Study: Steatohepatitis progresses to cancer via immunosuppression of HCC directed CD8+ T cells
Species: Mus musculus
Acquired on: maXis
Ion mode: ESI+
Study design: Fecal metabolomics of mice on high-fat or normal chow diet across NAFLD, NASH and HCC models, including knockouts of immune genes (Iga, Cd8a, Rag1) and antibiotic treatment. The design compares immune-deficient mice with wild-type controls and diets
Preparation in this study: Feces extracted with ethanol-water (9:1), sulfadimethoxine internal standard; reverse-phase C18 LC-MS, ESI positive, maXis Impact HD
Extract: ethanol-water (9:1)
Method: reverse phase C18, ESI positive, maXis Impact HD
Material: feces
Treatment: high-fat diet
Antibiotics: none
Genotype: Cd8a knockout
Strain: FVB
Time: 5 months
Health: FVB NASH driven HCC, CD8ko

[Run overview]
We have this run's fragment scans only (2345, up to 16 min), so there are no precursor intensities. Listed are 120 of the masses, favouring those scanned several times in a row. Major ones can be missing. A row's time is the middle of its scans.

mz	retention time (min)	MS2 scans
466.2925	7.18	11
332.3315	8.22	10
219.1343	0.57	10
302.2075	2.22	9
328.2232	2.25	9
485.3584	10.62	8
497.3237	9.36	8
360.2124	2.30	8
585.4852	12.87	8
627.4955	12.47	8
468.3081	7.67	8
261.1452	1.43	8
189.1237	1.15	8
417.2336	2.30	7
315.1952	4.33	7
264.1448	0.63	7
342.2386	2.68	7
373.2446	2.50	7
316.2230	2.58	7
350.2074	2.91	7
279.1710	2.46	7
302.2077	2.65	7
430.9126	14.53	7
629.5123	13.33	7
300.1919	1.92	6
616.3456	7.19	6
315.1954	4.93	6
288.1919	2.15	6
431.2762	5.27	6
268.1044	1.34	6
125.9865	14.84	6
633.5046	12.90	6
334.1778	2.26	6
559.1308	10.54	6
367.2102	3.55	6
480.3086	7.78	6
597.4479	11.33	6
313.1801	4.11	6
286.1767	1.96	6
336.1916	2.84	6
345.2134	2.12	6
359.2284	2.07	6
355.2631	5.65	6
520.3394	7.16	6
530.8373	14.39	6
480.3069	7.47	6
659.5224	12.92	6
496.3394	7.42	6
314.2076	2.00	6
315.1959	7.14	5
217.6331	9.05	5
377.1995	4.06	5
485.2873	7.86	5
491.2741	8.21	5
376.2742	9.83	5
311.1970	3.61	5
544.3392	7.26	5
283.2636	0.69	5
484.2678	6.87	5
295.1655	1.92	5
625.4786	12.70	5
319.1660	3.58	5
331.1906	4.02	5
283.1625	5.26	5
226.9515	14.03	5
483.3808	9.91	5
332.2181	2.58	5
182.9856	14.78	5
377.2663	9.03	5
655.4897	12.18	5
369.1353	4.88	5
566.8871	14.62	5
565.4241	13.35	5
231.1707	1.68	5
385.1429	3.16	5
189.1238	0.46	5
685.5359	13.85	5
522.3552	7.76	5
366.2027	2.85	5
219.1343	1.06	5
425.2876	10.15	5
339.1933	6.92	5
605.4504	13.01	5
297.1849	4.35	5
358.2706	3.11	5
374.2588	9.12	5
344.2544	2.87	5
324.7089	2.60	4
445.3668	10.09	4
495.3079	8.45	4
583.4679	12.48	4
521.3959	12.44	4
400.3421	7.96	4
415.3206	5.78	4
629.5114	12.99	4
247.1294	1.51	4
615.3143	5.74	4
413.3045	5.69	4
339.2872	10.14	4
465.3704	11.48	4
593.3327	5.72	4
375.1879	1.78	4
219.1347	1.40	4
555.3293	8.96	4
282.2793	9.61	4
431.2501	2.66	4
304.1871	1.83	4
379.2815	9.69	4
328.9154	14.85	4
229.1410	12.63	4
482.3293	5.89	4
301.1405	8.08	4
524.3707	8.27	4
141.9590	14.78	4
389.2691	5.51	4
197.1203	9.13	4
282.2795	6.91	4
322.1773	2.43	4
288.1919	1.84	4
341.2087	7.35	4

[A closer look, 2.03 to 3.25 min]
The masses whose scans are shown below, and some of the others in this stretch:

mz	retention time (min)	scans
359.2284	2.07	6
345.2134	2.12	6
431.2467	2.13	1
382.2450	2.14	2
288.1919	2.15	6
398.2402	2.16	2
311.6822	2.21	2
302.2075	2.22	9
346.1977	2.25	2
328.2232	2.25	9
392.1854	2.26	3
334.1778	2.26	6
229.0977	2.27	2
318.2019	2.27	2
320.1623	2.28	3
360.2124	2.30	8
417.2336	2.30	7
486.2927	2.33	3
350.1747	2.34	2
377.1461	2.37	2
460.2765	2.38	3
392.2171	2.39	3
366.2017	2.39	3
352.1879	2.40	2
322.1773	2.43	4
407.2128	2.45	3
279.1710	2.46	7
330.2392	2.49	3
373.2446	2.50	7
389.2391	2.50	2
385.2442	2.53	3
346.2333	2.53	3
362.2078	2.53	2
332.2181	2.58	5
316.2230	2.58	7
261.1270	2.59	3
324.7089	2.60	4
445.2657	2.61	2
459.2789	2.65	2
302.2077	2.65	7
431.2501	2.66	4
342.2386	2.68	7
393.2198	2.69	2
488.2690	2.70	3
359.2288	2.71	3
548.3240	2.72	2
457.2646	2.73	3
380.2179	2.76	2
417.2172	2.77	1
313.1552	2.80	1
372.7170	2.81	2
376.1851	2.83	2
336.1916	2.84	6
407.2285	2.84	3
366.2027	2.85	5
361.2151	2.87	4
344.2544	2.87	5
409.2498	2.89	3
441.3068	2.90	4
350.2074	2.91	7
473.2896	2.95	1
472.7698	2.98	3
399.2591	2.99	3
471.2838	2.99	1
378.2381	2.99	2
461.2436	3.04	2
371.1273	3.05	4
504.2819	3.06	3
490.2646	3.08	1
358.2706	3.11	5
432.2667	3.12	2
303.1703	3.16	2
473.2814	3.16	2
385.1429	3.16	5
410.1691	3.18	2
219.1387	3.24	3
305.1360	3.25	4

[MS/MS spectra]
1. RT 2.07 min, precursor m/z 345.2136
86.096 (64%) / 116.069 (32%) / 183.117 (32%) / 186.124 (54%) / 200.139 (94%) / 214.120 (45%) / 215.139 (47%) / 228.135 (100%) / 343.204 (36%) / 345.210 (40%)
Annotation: Likely formula C15H28N4O5 ([M+H]+, ion C15H29N4O5+).
Ranked candidates for C15H28N4O5 [M+H]+: Asn-Val-Ile, CCC(C)C(NC(=O)C(NC(=O)C(N)CC(N)=O)C(C)C)C(=O)O (0.07); Asn-Val-Leu, CC(C)CC(NC(=O)C(NC(=O)C(N)CC(N)=O)C(C)C)C(=O)O (0.05); Asn-Ile-Val, CCC(C)C(NC(=O)C(N)CC(N)=O)C(=O)NC(C(=O)O)C(C)C (0.03); not listed (0.85)
Peaks: 345.210 C15H29N4O5+ (precursor); 228.135 C10H18N3O3+; 215.139 C10H19N2O3+; 214.120 C9H16N3O3+; 200.139 C9H18N3O2+; 186.124 C8H16N3O2+; 86.096 C5H12N+

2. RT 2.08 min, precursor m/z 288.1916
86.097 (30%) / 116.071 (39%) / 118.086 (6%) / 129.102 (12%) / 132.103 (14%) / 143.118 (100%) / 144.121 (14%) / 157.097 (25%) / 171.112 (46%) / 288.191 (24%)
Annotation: Likely formula C13H25N3O4 ([M+H]+, ion C13H26N3O4+).
Ranked candidates for C13H25N3O4 [M+H]+: Gly-Ile-Val, CCC(C)C(NC(=O)CN)C(=O)NC(C(=O)O)C(C)C (0.17); Gly-Leu-Val, CC(C)CC(NC(=O)CN)C(=O)NC(C(=O)O)C(C)C (0.09); Gly-Val-Ile, CCC(C)C(NC(=O)C(NC(=O)CN)C(C)C)C(=O)O (0.03); not listed (0.71)
Peaks: 288.191 C13H26N3O4+ (precursor); 171.112 C8H15N2O2+; 157.097 C7H13N2O2+; 143.118 C7H15N2O+; 132.103 C6H14NO2+; 129.102 C6H13N2O+; 118.086 C5H12NO2+; 116.071 C5H10NO2+; 86.097 C5H12N+

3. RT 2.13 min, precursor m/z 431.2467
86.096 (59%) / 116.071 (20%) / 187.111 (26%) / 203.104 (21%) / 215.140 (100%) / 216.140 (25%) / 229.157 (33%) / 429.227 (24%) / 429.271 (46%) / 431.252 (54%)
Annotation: By mass alone: 116.071 C5H10NO2+, 86.096 C5H12N+. Often a marker: 86.096 (leucine or isoleucine immonium); isomers are possible. Formula: undetermined. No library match.

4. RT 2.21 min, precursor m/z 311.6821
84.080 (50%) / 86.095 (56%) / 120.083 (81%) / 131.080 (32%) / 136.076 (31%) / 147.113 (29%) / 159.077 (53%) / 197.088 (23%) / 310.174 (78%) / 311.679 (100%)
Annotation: By mass alone: 84.080 C5H10N+. Often a marker: 84.080 (lysine or pipecolate immonium); isomers are possible. Formula: undetermined. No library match.

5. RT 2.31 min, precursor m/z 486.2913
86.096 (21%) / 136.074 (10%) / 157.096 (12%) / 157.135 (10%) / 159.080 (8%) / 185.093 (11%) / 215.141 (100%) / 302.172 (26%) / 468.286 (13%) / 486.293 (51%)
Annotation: Likely formula C22H39N5O7 ([M+H]+, ion C22H40N5O7+). Class: Polypeptides.
Ranked candidates for C22H39N5O7 [M+H]+: CC(C)CC(N)C(=O)NC(C)C(=O)NC(CO)C(=O)N1CCCC1C(=O)NC(C(=O)O)C(C)C (in silico) (0.09); CC(C)CC(NC(=O)C(C)N)C(=O)NC(CO)C(=O)N1CCCC1C(=O)NC(C(=O)O)C(C)C (in silico) (0.03); not listed (0.88)
Peaks: 486.293 C22H40N5O7+ (precursor); 468.286 C22H38N5O6+; 302.172 C13H24N3O5+; 215.141 C10H19N2O3+; 185.093 C8H13N2O3+; 159.080 C11H11O+; 86.096 C5H12N+

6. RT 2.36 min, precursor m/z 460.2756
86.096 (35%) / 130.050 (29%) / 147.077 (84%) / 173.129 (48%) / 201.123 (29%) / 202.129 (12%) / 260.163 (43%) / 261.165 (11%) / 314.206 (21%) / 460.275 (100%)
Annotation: Likely formula C20H37N5O7 ([M+H]+, ion C20H38N5O7+).
Peaks: 460.275 C20H38N5O7+ (precursor); 202.129 C7H16N5O2+; 201.123 C9H17N2O3+; 173.129 C8H17N2O2+; 147.077 C5H11N2O3+; 130.050 C5H8NO3+; 86.096 C5H12N+

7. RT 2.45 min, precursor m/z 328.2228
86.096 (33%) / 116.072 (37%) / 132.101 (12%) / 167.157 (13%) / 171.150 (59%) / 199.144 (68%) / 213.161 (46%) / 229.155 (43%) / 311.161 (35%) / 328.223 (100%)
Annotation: Likely formula C16H29N3O4 ([M+H]+, ion C16H30N3O4+). Class: Carboxylic acids and derivatives.
Peaks: 328.223 C16H30N3O4+ (precursor); 229.155 C11H21N2O3+; 213.161 C11H21N2O2+; 199.144 C10H19N2O2+; 171.150 C9H19N2O+; 116.072 C5H10NO2+; 86.096 C5H12N+

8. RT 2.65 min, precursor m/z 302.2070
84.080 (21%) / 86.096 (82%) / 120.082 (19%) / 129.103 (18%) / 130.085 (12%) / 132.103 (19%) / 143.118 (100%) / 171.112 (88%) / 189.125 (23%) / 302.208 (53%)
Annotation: Likely formula C14H27N3O4 ([M+H]+, ion C14H28N3O4+).
Ranked candidates for C14H27N3O4 [M+H]+: Gly-Leu-Ile, CCC(C)C(NC(=O)C(CC(C)C)NC(=O)CN)C(=O)O (0.07); Gly-Leu-Leu, CC(C)CC(NC(=O)C(CC(C)C)NC(=O)CN)C(=O)O (0.05); CC(C)CC(N)C(=O)NCC(=O)NC(CC(C)C)C(=O)O (0.04); Gly-Ile-Leu, CCC(C)C(NC(=O)CN)C(=O)NC(CC(C)C)C(=O)O (0.04); Gly-Ile-Ile, CCC(C)C(NC(=O)C(NC(=O)CN)C(C)CC)C(=O)O (0.04); not listed (0.76)
Peaks: 302.208 C14H28N3O4+ (precursor); 189.125 C8H17N2O3+; 171.112 C8H15N2O2+; 143.118 C7H15N2O+; 132.103 C6H14NO2+; 129.103 C6H13N2O+; 120.082 C8H10N+; 86.096 C5H12N+; 84.080 C5H10N+

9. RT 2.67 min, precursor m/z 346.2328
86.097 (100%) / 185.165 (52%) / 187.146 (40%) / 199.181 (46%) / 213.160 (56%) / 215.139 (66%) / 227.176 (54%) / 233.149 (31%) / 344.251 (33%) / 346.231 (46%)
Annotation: Likely formula C16H31N3O5 ([M+H]+, ion C16H32N3O5+).
Peaks: 346.231 C16H32N3O5+ (precursor); 233.149 C10H21N2O4+; 227.176 C12H23N2O2+; 215.139 C10H19N2O3+; 213.160 C11H21N2O2+; 199.181 C11H23N2O+; 187.146 C9H19N2O2+; 185.165 C10H21N2O+; 86.097 C5H12N+

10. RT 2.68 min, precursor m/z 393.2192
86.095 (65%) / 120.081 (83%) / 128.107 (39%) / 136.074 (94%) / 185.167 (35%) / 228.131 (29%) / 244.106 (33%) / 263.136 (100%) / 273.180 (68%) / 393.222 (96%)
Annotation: By mass alone: 120.081 C8H10N+, 86.095 C5H12N+. Often a marker: 120.081 (phenylalanine immonium), 86.095 (leucine or isoleucine immonium); isomers are possible. Formula: undetermined. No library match.

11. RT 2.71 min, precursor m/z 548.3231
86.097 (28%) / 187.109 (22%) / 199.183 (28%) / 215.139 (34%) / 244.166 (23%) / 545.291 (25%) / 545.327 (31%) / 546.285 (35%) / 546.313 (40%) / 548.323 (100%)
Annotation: By mass alone: 86.097 C5H12N+. Often a marker: 86.097 (leucine or isoleucine immonium); isomers are possible. Formula: undetermined. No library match.

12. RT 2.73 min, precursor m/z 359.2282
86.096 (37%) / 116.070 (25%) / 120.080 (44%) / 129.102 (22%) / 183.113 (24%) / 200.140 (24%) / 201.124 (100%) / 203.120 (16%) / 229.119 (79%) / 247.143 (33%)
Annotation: Likely formula C16H30N4O5 ([M+H]+, ion C16H31N4O5+).
Ranked candidates for C16H30N4O5 [M+H]+: Leu-Asn-Leu, CC(C)CC(N)C(=O)NC(CC(N)=O)C(=O)NC(CC(C)C)C(=O)O (0.07); Leu-Asn-Ile, CCC(C)C(NC(=O)C(CC(N)=O)NC(=O)C(N)CC(C)C)C(=O)O (0.06); CC(C)CC(NC(=O)C(N)CCCCNC(=O)CCC(=O)O)C(N)=O (in silico) (0.05); not listed (0.82)
Peaks: 247.143 C14H19N2O2+; 229.119 C10H17N2O4+; 201.124 C9H17N2O3+; 200.140 C9H18N3O2+; 183.113 C9H15N2O2+; 129.102 C6H13N2O+; 120.080 C8H10N+; 116.070 C5H10NO2+; 86.096 C5H12N+

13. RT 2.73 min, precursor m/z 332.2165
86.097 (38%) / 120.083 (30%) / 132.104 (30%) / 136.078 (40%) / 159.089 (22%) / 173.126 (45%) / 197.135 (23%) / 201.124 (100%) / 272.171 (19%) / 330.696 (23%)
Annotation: The ion is C15H30N3O5+. This scan alone may not settle the call. Much of the strong signal is not assigned to this ion.

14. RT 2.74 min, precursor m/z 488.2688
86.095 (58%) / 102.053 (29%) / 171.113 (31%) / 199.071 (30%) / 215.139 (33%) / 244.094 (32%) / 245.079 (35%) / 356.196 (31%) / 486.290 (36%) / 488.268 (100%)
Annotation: Formula: undetermined. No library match.

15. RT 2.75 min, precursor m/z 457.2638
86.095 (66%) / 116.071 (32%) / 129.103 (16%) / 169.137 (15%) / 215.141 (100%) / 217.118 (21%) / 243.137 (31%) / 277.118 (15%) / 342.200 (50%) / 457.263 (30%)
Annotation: Tentative composition C21H37N4O7+. This scan alone may not settle the call.
Peaks: 457.263 C21H37N4O7+ (precursor); 217.118 C9H17N2O4+; 215.141 C10H19N2O3+; 129.103 C6H13N2O+; 116.071 C5H10NO2+

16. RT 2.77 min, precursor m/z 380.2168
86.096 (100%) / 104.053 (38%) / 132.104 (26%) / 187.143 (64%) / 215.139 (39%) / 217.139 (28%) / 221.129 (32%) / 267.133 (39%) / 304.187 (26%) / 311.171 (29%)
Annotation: Likely formula C19H29N3O5 ([M+H]+, ion C19H30N3O5+). This scan alone may not settle the call.
Ranked candidates for C19H29N3O5 [M+H]+: Thr-Ile-Phe, CCC(C)C(NC(=O)C(N)C(C)O)C(=O)NC(Cc1ccccc1)C(=O)O (0.15); Thr-Leu-Phe, CC(C)CC(NC(=O)C(N)C(C)O)C(=O)NC(Cc1ccccc1)C(=O)O (0.07); Leu-Thr-Phe, CC(C)CC(N)C(=O)NC(C(=O)NC(Cc1ccccc1)C(=O)O)C(C)O (0.03); not listed (0.75)
Peaks: 304.187 C13H26N3O5+; 267.133 C13H19N2O4+; 221.129 C12H17N2O2+; 215.139 C10H19N2O3+; 187.143 C9H19N2O2+; 86.096 C5H12N+

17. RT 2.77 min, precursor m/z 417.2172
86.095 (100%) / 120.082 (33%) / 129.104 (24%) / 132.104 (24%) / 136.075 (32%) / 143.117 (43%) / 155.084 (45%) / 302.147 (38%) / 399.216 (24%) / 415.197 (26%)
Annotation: By mass alone: 120.082 C8H10N+, 86.095 C5H12N+. Often a marker: 120.082 (phenylalanine immonium), 86.095 (leucine or isoleucine immonium); isomers are possible. Formula: undetermined. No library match.

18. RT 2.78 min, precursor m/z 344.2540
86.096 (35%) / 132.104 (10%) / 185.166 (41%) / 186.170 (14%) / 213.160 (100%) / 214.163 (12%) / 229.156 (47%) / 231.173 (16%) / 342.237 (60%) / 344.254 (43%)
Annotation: Likely formula C17H33N3O4 ([M+H]+, ion C17H34N3O4+).
Peaks: 344.254 C17H34N3O4+ (precursor); 229.156 C11H21N2O3+; 213.160 C11H21N2O2+; 185.166 C10H21N2O+; 86.096 C5H12N+

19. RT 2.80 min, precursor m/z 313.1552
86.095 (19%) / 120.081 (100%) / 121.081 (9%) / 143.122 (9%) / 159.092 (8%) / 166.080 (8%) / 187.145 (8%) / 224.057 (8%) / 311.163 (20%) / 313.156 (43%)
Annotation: Likely formula C18H20N2O3 ([M+H]+, ion C18H21N2O3+). Class: Carboxylic acids and derivatives.
Ranked candidates for C18H20N2O3 [M+H]+: Phe-Phe, NC(Cc1ccccc1)C(=O)NC(Cc1ccccc1)C(=O)O (0.26); not listed (0.74)
Peaks: 313.156 C18H21N2O3+ (precursor); 159.092 C10H11N2+; 120.081 C8H10N+

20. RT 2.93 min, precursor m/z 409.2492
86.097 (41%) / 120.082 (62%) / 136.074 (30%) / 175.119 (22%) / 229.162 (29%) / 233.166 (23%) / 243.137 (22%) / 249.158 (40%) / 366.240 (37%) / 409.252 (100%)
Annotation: By mass alone: 120.082 C8H10N+, 86.097 C5H12N+. Often a marker: 120.082 (phenylalanine immonium), 86.097 (leucine or isoleucine immonium); isomers are possible. Formula: undetermined. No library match.

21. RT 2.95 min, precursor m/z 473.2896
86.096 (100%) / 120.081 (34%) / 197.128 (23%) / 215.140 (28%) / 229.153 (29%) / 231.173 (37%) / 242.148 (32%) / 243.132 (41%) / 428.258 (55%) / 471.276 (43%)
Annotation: By mass alone: 120.081 C8H10N+, 86.096 C5H12N+. Often a marker: 120.081 (phenylalanine immonium), 86.096 (leucine or isoleucine immonium); isomers are possible. Formula: undetermined. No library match.

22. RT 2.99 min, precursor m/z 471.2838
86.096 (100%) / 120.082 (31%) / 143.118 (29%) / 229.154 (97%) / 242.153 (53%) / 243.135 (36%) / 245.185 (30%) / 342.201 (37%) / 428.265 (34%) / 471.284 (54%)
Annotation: Tentative composition C22H39N4O7+. This scan alone may not settle the call.
Peaks: 471.284 C22H39N4O7+ (precursor); 342.201 C16H28N3O5+; 245.185 C12H25N2O3+; 243.135 C11H19N2O4+; 229.154 C11H21N2O3+; 143.118 C7H15N2O+; 120.082 C8H10N+; 86.096 C5H12N+

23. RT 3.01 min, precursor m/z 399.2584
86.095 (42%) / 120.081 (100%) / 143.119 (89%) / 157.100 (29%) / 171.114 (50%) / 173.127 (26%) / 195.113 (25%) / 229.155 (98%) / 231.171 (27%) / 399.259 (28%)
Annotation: Tentative composition C19H35N4O5+.
Peaks: 399.259 C19H35N4O5+ (precursor); 231.171 C11H23N2O3+; 229.155 C11H21N2O3+; 195.113 C10H15N2O2+; 173.127 C8H17N2O2+; 171.114 C8H15N2O2+; 157.100 C12H13+; 143.119 C7H15N2O+; 120.081 C8H10N+

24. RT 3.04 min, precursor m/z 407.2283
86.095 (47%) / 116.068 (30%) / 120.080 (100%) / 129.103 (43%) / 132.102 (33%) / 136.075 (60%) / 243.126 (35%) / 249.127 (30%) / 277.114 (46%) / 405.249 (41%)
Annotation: Likely formula C20H30N4O5 ([M+H]+, ion C20H31N4O5+). This scan alone may not settle the call.
Peaks: 249.127 C18H17O+; 136.075 C8H10NO+; 132.102 C6H14NO2+; 129.103 C6H13N2O+; 120.080 C8H10N+

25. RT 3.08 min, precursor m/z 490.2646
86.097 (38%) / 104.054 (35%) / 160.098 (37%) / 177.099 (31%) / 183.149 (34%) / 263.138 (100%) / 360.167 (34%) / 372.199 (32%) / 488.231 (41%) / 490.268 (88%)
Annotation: By mass alone: 86.097 C5H12N+. Often a marker: 86.097 (leucine or isoleucine immonium); isomers are possible. Formula: undetermined. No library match.

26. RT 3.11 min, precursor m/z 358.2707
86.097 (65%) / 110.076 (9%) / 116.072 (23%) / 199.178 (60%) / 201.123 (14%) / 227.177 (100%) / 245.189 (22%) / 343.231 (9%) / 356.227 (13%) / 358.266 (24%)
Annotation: Likely formula C18H35N3O4 ([M+H]+, ion C18H36N3O4+).
Ranked candidates for C18H35N3O4 [M+H]+: Leu-leu-leu, CC(C)CC(N)C(=O)NC(CC(C)C)C(=O)NC(CC(C)C)C(=O)O (0.20); Ile-Ile-Ile, CCC(C)C(N)C(=O)NC(C(=O)NC(C(=O)O)C(C)CC)C(C)CC (0.10); Leu-Ile-Ile, CCC(C)C(NC(=O)C(NC(=O)C(N)CC(C)C)C(C)CC)C(=O)O (0.05); Leu-Ile-Leu, CCC(C)C(NC(=O)C(N)CC(C)C)C(=O)NC(CC(C)C)C(=O)O (0.04); Leu-Leu-Ile, CCC(C)C(NC(=O)C(CC(C)C)NC(=O)C(N)CC(C)C)C(=O)O (0.04); not listed (0.57)
Peaks: 227.177 C12H23N2O2+; 201.123 C9H17N2O3+; 116.072 C5H10NO2+; 86.097 C5H12N+

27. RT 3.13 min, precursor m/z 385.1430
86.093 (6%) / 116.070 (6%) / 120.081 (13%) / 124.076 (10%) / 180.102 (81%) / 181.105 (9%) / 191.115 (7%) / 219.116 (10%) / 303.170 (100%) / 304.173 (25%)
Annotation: By mass alone: 120.081 C8H10N+, 116.070 C5H10NO2+. Candidate ion formulas, none certain: C17H25N2O6S+, score 0.11. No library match.

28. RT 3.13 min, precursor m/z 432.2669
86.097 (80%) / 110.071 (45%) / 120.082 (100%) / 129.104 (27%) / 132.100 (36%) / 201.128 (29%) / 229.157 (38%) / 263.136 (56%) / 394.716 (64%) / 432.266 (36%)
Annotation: By mass alone: 120.082 C8H10N+, 86.097 C5H12N+. Often a marker: 120.082 (phenylalanine immonium), 86.097 (leucine or isoleucine immonium); isomers are possible. Formula: undetermined. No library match.

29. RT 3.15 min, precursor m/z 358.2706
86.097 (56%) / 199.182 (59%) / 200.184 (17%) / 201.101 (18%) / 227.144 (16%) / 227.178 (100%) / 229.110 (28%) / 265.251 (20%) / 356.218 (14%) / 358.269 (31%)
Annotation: Likely formula C18H35N3O4 ([M+H]+, ion C18H36N3O4+). This scan alone may not settle the call.
Ranked candidates for C18H35N3O4 [M+H]+: Leu-leu-leu, CC(C)CC(N)C(=O)NC(CC(C)C)C(=O)NC(CC(C)C)C(=O)O (0.06); Ile-Ile-Ile, CCC(C)C(N)C(=O)NC(C(=O)NC(C(=O)O)C(C)CC)C(C)CC (0.04); not listed (0.90)
Peaks: 358.269 C18H36N3O4+ (precursor); 227.178 C17H23+; 199.182 C11H23N2O+; 86.097 C5H12N+

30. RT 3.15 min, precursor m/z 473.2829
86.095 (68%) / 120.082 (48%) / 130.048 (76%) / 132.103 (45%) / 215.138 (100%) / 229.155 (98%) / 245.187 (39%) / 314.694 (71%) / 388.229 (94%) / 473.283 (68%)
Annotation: By mass alone: 132.103 C6H14NO2+, 120.082 C8H10N+. Often a marker: 120.082 (phenylalanine immonium); isomers are possible. Formula: undetermined. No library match.

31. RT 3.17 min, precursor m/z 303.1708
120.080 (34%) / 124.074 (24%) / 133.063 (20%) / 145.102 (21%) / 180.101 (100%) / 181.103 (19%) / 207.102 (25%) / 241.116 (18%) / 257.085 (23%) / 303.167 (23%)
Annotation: Tentative composition C17H23N2O3+.

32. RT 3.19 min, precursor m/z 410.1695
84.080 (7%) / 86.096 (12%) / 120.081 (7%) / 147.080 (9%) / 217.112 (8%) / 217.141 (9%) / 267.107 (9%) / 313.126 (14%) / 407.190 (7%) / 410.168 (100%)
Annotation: Tentative composition C20H25N3NaO5+. This ion alone may not settle the call.

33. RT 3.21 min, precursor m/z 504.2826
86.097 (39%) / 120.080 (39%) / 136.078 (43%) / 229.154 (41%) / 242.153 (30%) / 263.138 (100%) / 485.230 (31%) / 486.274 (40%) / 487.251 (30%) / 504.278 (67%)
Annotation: Tentative composition C25H38N5O6+.
Peaks: 504.278 C25H38N5O6+ (precursor); 486.274 C25H36N5O5+; 229.154 C11H21N2O3+; 120.080 C8H10N+; 86.097 C5H12N+

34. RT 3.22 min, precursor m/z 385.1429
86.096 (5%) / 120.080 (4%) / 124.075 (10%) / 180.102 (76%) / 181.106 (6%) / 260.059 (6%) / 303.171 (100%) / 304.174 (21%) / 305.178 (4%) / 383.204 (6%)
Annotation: Candidate ion formulas, none certain: C17H25N2O6S+, score 0.09. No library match.

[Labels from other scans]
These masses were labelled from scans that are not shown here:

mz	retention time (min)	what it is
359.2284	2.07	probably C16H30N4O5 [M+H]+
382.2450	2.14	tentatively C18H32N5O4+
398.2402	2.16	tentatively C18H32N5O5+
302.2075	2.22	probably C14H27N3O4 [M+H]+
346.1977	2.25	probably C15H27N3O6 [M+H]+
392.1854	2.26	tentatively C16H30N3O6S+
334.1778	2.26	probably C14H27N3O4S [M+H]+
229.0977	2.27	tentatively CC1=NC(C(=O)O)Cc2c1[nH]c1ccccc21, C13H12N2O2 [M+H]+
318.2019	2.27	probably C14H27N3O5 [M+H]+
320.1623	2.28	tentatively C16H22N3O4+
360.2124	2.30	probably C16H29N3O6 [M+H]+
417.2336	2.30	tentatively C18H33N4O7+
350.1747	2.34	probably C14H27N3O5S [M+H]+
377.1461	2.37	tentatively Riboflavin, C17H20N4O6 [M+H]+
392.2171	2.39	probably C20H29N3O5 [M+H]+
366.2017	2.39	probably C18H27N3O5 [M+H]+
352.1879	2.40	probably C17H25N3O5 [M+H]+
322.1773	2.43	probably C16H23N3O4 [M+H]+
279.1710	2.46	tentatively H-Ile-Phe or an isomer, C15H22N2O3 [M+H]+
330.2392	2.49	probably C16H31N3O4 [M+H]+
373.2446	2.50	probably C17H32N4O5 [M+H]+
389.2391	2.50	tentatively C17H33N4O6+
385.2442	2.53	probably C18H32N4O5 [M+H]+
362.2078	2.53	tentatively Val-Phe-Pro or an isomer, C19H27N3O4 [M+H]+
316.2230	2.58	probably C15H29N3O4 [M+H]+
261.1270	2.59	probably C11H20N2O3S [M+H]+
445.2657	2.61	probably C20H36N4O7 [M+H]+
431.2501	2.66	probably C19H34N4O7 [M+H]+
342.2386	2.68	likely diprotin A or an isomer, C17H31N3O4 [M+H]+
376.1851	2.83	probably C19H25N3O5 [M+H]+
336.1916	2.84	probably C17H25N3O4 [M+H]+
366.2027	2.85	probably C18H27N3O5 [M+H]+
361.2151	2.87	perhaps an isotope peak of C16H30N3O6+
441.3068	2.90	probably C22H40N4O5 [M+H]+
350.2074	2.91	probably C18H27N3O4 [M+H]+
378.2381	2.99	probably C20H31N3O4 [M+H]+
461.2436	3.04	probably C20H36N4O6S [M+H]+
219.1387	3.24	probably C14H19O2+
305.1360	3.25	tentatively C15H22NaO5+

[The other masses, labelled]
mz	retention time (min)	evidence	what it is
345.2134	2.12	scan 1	probably C15H28N4O5 [M+H]+
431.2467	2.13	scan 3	unlabelled
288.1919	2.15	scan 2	probably C13H25N3O4 [M+H]+
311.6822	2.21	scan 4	unlabelled
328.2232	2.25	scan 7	probably C16H29N3O4 [M+H]+
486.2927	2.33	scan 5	probably C22H39N5O7 [M+H]+
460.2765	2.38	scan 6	probably C20H37N5O7 [M+H]+
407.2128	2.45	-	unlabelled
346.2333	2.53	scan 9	probably C16H31N3O5 [M+H]+
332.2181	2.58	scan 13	probably C15H30N3O5+ (the spectrum may be mixed)
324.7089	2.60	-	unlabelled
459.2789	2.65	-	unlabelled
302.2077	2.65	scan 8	probably C14H27N3O4 [M+H]+
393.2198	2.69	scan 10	unlabelled
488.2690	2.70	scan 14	unlabelled
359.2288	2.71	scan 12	probably C16H30N4O5 [M+H]+
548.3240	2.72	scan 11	unlabelled
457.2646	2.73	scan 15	tentatively C21H37N4O7+
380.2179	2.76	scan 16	probably C19H29N3O5 [M+H]+
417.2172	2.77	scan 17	unlabelled
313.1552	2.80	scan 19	probably C18H20N2O3 [M+H]+
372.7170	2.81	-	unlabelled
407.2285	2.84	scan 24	probably C20H30N4O5 [M+H]+
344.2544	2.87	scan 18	probably C17H33N3O4 [M+H]+
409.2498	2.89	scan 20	unlabelled
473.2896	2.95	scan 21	unlabelled
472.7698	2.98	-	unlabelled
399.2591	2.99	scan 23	tentatively C19H35N4O5+
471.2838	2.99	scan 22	tentatively C22H39N4O7+
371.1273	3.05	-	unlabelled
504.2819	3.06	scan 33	tentatively C25H38N5O6+
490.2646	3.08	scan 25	unlabelled
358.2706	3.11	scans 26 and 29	probably C18H35N3O4 [M+H]+
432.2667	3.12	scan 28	unlabelled
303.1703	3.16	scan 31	tentatively C17H23N2O3+
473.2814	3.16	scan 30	unlabelled
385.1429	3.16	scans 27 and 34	unlabelled
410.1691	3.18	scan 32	tentatively C20H25N3NaO5+